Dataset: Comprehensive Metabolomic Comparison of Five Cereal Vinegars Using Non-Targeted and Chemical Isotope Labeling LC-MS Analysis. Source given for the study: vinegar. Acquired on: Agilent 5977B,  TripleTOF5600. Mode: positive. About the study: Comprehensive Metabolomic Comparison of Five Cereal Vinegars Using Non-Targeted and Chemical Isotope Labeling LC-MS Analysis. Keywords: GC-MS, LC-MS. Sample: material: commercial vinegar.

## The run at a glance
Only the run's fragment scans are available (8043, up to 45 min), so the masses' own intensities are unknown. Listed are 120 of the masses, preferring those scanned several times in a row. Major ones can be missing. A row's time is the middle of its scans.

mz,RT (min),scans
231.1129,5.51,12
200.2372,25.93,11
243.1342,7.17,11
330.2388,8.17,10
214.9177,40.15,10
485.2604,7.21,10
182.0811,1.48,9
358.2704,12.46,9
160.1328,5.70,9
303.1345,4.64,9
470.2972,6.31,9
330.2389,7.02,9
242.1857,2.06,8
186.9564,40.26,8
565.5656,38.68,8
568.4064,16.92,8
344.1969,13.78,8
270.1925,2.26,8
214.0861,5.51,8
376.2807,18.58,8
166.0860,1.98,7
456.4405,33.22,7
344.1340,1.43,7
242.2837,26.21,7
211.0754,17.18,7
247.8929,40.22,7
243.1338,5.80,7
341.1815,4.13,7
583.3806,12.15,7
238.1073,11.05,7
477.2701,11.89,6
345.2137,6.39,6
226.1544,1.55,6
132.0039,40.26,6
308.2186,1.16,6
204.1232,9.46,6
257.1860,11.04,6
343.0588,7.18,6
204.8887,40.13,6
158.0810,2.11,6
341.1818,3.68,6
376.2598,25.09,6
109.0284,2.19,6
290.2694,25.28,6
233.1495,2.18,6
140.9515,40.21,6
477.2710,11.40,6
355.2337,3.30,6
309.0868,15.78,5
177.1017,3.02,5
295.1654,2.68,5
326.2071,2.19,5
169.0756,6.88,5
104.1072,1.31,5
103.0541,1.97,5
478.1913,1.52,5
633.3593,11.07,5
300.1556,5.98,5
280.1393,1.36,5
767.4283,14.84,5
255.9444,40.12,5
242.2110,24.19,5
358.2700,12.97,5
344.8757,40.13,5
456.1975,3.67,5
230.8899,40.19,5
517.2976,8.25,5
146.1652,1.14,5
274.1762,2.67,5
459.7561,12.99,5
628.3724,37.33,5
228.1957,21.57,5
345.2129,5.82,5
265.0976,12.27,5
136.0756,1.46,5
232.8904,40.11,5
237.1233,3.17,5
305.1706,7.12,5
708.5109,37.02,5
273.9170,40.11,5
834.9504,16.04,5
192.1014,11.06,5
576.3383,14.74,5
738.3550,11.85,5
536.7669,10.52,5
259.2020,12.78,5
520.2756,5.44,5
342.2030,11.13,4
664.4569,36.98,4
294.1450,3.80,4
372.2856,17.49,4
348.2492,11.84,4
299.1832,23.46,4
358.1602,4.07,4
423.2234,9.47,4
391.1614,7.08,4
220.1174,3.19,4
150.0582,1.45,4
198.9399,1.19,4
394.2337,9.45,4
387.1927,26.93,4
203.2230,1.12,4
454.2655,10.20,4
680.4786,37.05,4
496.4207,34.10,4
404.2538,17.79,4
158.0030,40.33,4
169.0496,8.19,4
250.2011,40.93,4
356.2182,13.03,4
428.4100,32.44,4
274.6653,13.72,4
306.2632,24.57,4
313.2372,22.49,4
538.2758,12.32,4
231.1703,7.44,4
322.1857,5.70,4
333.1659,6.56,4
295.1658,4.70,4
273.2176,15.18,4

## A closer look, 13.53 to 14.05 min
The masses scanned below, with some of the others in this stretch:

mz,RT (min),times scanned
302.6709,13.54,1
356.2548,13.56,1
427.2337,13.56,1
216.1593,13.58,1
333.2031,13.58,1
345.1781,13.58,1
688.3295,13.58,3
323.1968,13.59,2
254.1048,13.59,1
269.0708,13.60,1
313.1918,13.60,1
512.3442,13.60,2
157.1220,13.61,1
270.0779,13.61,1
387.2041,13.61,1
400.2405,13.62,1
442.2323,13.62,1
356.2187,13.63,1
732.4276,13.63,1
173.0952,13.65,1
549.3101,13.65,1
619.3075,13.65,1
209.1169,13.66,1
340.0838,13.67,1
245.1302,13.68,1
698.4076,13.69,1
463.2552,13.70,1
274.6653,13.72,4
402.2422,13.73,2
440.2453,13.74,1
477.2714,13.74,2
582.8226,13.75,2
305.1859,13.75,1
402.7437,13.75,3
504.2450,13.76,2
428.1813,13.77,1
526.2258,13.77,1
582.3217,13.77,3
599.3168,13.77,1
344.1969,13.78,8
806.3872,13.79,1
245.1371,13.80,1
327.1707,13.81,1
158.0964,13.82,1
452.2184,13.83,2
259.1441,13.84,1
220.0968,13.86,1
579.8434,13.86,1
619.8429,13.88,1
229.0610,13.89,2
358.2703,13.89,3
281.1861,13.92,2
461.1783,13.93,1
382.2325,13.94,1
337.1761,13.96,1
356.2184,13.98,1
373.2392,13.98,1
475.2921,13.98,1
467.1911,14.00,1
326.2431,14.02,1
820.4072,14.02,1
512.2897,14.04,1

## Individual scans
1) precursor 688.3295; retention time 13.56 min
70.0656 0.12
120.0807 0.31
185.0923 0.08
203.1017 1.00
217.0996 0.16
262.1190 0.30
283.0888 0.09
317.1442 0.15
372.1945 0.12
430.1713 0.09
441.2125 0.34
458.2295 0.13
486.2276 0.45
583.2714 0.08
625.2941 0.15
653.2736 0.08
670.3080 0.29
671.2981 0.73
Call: By mass alone: 120.0807 C8H10N+, 70.0656 C4H8N+. Commonly read as 120.0807 (phenylalanine immonium), though other structures fit.

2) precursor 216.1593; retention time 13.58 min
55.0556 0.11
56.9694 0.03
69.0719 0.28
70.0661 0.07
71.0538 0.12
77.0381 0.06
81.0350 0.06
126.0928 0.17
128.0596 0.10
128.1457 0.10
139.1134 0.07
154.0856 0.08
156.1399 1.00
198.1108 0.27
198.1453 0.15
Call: Best ion formula, uncertain: C11H22NO3+. The call may need more than this one scan. Some main peaks are unassigned, so the spectrum may be mixed.

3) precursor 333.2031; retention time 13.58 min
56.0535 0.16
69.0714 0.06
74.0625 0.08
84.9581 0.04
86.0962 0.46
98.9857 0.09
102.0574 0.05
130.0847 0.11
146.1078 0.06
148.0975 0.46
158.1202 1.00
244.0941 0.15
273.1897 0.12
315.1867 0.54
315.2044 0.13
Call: By mass alone: 148.0975 C6H14NO3+, 86.0962 C5H12N+. Commonly read as 86.0962 (leucine or isoleucine immonium), though other structures fit.

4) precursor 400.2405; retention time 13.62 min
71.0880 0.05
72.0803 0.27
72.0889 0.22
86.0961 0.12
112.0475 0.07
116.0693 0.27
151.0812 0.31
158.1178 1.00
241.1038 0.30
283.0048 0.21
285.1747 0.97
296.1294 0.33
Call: By mass alone: 86.0961 C5H12N+, 72.0803 C4H10N+.

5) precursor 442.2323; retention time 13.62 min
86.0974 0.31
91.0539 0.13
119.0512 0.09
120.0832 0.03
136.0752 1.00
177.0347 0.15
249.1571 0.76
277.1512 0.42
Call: Ion C24H32N3O5+, likely [M+H]+ of C24H31N3O5; structure open.
Annotated peaks:
- m/z 86.0974 C5H12N+
- m/z 91.0539 C7H7+
- m/z 136.0752 C8H10NO+
Possible structures for C24H31N3O5 [M+H]+ (probability):
- Tyr-Leu-Phe, CC(C)CC(NC(=O)C(N)Cc1ccc(O)cc1)C(=O)NC(Cc1ccccc1)C(=O)O 0.11
- none of these 0.89

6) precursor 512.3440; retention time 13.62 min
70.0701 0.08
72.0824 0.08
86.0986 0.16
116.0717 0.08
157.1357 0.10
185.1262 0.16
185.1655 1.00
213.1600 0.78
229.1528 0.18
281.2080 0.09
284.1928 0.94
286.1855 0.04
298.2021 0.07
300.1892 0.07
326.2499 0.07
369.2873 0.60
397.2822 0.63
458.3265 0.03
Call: Ion C25H46N5O6+, likely [M+H]+ of C25H45N5O6; structure open. Likely class: Polypeptides.
Annotated peaks:
- m/z 116.0717 C5H10NO2+
- m/z 185.1655 C10H21N2O+
- m/z 213.1600 C11H21N2O2+
- m/z 281.2080 C12H29N2O5+
- m/z 284.1928 C9H26N5O5+
- m/z 298.2021 C16H28NO4+
- m/z 300.1892 C9H26N5O6+
- m/z 326.2499 C22H32NO+
- m/z 369.2873 C19H37N4O3+
- m/z 397.2822 C20H37N4O4+
Possible structures for C25H45N5O6 [M+H]+ (probability):
- CCC(C)C(NC(=O)C(C)NC(=O)C(NC(=O)C(N)CC(C)C)C(C)C)C(=O)N1CCCC1C(=O)O (in silico) 0.07
- CCC(C)C(N)C(=O)NC(C(=O)NC(C)C(=O)NC(C(=O)N1CCCC1C(=O)O)C(C)CC)C(C)C (in silico) 0.04
- none of these 0.89

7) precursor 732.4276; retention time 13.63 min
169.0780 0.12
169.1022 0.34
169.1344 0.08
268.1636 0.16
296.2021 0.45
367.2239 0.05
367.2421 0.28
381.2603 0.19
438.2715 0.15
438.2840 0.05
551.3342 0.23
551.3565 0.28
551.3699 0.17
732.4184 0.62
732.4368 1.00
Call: By mass alone: 169.1344 C9H17N2O+, 169.1022 C13H13+.

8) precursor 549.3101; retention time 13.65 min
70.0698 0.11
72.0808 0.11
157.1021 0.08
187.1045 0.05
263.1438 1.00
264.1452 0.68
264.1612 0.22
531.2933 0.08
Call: By mass alone: 157.1021 C12H13+, 72.0808 C4H10N+.

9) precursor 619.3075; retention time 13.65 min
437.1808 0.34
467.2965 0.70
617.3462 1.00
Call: Best ion formula, uncertain: C31H48NaO11+.
Annotated peaks:
- m/z 467.2965 C24H44NaO7+

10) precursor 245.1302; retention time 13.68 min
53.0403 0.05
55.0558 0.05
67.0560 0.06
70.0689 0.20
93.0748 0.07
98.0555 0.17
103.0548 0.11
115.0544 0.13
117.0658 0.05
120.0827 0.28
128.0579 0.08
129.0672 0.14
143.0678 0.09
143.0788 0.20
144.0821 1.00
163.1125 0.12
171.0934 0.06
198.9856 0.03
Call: By mass alone: 163.1125 C11H15O+, 117.0658 C4H9N2O2+, 115.0544 C9H7+, 103.0548 C8H7+.

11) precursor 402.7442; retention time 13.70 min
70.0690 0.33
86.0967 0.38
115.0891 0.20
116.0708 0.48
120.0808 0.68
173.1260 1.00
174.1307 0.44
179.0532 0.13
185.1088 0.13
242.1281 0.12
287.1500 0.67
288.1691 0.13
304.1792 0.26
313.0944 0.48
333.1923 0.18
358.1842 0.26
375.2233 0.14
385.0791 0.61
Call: By mass alone: 120.0808 C8H10N+, 116.0708 C5H10NO2+, 86.0967 C5H12N+. Commonly read as 120.0808 (phenylalanine immonium), 86.0967 (leucine or isoleucine immonium), though other structures fit.

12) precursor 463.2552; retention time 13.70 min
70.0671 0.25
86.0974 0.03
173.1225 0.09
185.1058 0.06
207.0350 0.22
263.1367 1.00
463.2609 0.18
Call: Ion C23H35N4O6+, likely [M+H]+ of C23H34N4O6; structure open. This scan alone may not settle the call.
Possible structures for C23H34N4O6 [M+H]+ (probability):
- CC(C)CC(NC(=O)C1CCCN1C(=O)C(Cc1ccccc1)NC(=O)C(N)CO)C(=O)O (in silico) 0.05
- CCC(C)C(NC(=O)C1CCCN1C(=O)C(Cc1ccccc1)NC(=O)C(N)CO)C(=O)O (in silico) 0.05
- none of these 0.90

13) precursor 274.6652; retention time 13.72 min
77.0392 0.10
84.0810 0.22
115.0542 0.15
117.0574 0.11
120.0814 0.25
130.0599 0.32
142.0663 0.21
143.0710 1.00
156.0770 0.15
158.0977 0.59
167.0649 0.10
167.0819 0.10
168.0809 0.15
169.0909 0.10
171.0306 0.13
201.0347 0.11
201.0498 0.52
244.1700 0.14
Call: Unknown.

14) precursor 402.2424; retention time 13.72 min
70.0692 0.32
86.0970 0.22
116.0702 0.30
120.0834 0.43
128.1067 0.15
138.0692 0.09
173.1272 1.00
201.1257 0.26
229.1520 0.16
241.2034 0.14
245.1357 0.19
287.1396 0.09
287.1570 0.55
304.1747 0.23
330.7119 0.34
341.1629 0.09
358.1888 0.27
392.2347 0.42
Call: Best ion formula, uncertain: C19H36N3O4S+. This scan alone may not settle the call.

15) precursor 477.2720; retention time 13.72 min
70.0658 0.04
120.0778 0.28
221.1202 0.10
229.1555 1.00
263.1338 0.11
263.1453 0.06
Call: Ion C24H37N4O6+, likely [M+H]+ of C24H36N4O6; structure open.
Annotated peaks:
- m/z 70.0658 C4H8N+
- m/z 120.0778 C3H10N3O2+
- m/z 221.1202 C16H15N+•
- m/z 229.1555 C11H21N2O3+

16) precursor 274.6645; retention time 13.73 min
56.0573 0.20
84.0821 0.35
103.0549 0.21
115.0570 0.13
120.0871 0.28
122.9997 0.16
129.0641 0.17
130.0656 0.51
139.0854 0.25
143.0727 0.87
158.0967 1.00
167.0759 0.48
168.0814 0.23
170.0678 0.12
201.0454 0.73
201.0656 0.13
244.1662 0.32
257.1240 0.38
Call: Unassigned.

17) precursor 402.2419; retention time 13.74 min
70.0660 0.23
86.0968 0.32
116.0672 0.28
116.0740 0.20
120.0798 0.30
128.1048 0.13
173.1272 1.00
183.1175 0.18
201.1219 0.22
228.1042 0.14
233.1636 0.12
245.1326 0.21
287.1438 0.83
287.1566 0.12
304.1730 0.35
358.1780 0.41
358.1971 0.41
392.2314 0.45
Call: Best ion formula, uncertain: C19H36N3O4S+.

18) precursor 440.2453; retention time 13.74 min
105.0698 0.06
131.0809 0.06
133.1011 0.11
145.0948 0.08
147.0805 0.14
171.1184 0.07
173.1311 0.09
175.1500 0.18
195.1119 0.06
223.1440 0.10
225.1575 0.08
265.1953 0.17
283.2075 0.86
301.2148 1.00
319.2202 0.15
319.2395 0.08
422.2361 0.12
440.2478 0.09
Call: Losses from the precursor: H2O to 422.2361. By mass alone: 133.1011 C10H13+, 131.0809 C5H11N2O2+, 105.0698 C8H9+.

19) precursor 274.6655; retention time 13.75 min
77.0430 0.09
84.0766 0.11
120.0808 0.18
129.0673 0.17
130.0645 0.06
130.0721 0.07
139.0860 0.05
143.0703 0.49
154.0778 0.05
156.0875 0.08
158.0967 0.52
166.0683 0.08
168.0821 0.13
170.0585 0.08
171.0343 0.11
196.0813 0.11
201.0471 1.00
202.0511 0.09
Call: Unknown.

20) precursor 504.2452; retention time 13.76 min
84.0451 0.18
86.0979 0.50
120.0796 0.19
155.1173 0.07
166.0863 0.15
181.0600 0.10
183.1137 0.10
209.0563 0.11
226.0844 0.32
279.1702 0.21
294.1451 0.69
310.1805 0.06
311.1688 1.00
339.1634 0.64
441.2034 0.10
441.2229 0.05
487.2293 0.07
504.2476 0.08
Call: Ion C24H34N5O7+, likely [M+H]+ of C24H33N5O7; structure open.
Annotated peaks:
- m/z 84.0451 C4H6NO+
- m/z 155.1173 C8H15N2O+
- m/z 166.0863 C9H12NO2+
- m/z 183.1137 C9H15N2O2+
- m/z 209.0563 C9H9N2O4+
- m/z 279.1702 C15H23N2O3+
- m/z 294.1451 C14H20N3O4+
- m/z 310.1805 C20H24NO2+
- m/z 504.2476 C24H34N5O7+ precursor

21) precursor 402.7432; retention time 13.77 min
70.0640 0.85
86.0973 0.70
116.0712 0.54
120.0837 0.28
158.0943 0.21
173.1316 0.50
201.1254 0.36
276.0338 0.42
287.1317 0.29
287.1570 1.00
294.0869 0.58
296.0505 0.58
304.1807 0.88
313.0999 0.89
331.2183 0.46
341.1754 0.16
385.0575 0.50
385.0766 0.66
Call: By mass alone: 116.0712 C5H10NO2+, 86.0973 C5H12N+. Commonly read as 86.0973 (leucine or isoleucine immonium), though other structures fit.

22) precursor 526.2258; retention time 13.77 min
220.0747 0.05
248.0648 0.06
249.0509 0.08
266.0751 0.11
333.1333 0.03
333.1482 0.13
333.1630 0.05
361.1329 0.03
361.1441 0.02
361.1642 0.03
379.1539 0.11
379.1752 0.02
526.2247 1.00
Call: Appears at about the same time as scan 20, and together they fit one molecule, C24H33N5O7, as [M+H]+ there and [M+Na]+ here. So this ion is probably C24H33N5NaO7+.
Annotated peaks:
- m/z 248.0648 C9H11N3NaO4+
- m/z 249.0509 C11H9N2O5+
- m/z 266.0751 C9H13N3NaO5+
- m/z 333.1630 C12H26N2NaO7+
- m/z 526.2247 C24H33N5NaO7+ precursor

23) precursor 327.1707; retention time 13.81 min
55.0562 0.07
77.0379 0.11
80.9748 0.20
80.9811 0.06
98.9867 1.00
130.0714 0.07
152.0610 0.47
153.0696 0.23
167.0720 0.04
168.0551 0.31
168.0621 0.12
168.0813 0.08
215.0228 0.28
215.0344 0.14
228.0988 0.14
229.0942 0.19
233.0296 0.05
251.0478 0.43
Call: Best ion formula, uncertain: C19H23N2O3+. Another ion of the same compound would help confirm this. Some main peaks are unassigned, so the spectrum may be mixed.

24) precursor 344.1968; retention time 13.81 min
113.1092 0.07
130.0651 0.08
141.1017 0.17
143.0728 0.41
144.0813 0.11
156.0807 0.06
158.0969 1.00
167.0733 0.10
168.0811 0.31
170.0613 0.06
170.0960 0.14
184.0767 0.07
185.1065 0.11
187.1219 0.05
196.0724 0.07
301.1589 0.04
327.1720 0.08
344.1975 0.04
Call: Ion C19H26N3O3+, likely [M+H]+ of C19H25N3O3; structure open.
Annotated peaks:
- m/z 130.0651 C9H8N+
- m/z 141.1017 C7H13N2O+
- m/z 143.0728 C10H9N+•
- m/z 144.0813 C10H10N+
- m/z 156.0807 C11H10N+
- m/z 158.0969 C11H12N+
- m/z 167.0733 C12H9N+•
- m/z 168.0811 C12H10N+
- m/z 170.0613 C11H8NO+
- m/z 170.0960 C12H12N+
- m/z 184.0767 C12H10NO+
- m/z 196.0724 C8H10N3O3+
- m/z 327.1720 C19H23N2O3+
- m/z 344.1975 C19H26N3O3+ precursor
Possible structures for C19H25N3O3 [M+H]+ (probability):
- CC(C)CC(NC(=O)C1Cc2c([nH]c3ccccc23)C(C)N1)C(=O)O (in silico) 0.08
- CCC(C)C(NC(=O)C1Cc2c([nH]c3ccccc23)C(C)N1)C(=O)O (in silico) 0.05
- none of these 0.87

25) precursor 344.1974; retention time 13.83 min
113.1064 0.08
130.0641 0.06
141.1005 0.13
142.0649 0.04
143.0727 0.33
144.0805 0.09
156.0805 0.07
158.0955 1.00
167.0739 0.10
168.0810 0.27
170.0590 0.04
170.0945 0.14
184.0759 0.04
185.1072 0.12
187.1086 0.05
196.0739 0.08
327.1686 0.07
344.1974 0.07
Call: Ion C19H26N3O3+, likely [M+H]+ of C19H25N3O3; structure open.

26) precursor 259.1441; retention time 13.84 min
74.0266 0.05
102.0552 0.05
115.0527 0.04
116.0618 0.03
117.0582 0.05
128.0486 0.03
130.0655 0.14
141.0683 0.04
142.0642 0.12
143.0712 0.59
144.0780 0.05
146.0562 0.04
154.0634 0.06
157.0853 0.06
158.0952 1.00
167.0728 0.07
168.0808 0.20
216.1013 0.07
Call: Losses from the precursor: C3H9NO2 to 168.0808. By mass alone: 130.0655 C9H8N+.

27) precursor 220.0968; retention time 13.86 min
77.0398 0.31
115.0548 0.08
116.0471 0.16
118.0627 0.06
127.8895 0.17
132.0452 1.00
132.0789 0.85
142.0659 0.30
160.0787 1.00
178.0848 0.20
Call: The ion is C12H14NO3+.

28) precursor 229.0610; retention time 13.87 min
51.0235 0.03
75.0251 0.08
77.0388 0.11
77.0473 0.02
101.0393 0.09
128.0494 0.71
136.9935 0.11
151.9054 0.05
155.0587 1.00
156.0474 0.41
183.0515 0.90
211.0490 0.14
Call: The ion is C12H9N2O3+. Another ion of the same compound would help confirm this.

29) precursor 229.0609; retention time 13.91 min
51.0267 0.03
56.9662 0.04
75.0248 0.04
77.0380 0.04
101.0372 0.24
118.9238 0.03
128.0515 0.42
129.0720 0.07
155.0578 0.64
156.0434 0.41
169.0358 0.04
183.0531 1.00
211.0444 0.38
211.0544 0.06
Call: The ion is C12H9N2O3+. Another ion of the same compound would help confirm this.

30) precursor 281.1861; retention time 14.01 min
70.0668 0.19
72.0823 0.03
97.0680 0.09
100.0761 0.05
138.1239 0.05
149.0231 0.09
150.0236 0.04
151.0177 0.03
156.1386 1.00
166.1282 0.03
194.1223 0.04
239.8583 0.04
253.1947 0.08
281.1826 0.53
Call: By mass alone: 156.1386 C9H18NO+, 100.0761 C5H10NO+. Tentative formulas, best first: C15H25N2O3+ 0.36.

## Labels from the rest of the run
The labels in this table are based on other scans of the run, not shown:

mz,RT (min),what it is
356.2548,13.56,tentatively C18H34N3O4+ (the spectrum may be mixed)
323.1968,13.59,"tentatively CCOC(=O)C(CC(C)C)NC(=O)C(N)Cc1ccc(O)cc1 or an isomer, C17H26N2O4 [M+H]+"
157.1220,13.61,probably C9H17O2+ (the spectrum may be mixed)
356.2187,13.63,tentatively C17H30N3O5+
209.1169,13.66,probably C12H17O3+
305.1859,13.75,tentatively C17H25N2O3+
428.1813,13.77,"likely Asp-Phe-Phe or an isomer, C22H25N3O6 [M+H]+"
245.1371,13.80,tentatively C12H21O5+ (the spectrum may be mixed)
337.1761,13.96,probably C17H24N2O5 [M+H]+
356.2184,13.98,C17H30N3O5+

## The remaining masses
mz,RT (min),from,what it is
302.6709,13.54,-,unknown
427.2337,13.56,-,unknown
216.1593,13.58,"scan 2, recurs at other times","tentatively C11H22NO3+ (the spectrum may be mixed) (perhaps background, or a peak's tail)"
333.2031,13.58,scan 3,unknown
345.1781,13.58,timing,probably [M+Na]+ of the molecule that gives 323.1968 (tentatively CCOC(=O)C(CC(C)C)NC(=O)C(N)Cc1ccc(O)cc1 or an isomer)
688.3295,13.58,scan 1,unknown
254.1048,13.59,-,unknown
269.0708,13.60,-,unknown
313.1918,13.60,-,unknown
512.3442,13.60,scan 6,probably C25H45N5O6 [M+H]+
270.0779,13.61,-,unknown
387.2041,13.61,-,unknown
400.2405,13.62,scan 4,unknown
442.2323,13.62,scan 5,probably C24H31N3O5 [M+H]+
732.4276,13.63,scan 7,unknown
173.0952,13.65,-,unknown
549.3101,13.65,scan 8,unknown
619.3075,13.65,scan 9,tentatively C31H48NaO11+
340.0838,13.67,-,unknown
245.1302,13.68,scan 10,unknown
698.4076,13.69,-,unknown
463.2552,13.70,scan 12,probably C23H34N4O6 [M+H]+
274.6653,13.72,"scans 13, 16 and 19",unknown
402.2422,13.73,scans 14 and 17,tentatively C19H36N3O4S+
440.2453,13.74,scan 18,unknown
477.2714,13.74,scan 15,probably C24H36N4O6 [M+H]+
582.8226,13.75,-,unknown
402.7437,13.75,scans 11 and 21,unknown
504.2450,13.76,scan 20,probably C24H33N5O7 [M+H]+
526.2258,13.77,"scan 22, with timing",probably [M+Na]+ of the molecule that gives 504.2450 (C24H33N5O7)
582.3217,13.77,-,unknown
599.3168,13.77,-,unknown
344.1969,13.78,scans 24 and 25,probably C19H25N3O3 [M+H]+
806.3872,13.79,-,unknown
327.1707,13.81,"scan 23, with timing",probably [M+H-NH3]+ of the molecule that gives 344.1969 (C19H25N3O3)
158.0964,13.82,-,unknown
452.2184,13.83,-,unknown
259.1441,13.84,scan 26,unknown
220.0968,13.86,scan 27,probably C12H14NO3+
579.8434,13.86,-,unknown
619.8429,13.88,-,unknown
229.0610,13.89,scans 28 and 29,probably C12H9N2O3+
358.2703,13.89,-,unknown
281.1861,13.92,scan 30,unknown
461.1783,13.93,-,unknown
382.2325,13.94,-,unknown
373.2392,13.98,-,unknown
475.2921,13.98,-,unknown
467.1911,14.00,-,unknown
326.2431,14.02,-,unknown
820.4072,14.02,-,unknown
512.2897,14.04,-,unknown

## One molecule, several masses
- At 13.59 min, 2 masses probably come from one molecule, tentatively CCOC(=O)C(CC(C)C)NC(=O)C(N)Cc1ccc(O)cc1 or an isomer (C17H26N2O4): 323.1968 [M+H]+ and 345.1781 [M+Na]+.
- At 13.76 min, 2 masses probably come from one molecule, C24H33N5O7: 504.2450 [M+H]+ and 526.2258 [M+Na]+.
- At 13.78 min, 2 masses probably come from one molecule, C19H25N3O3: 344.1969 [M+H]+ and 327.1707 [M+H-NH3]+.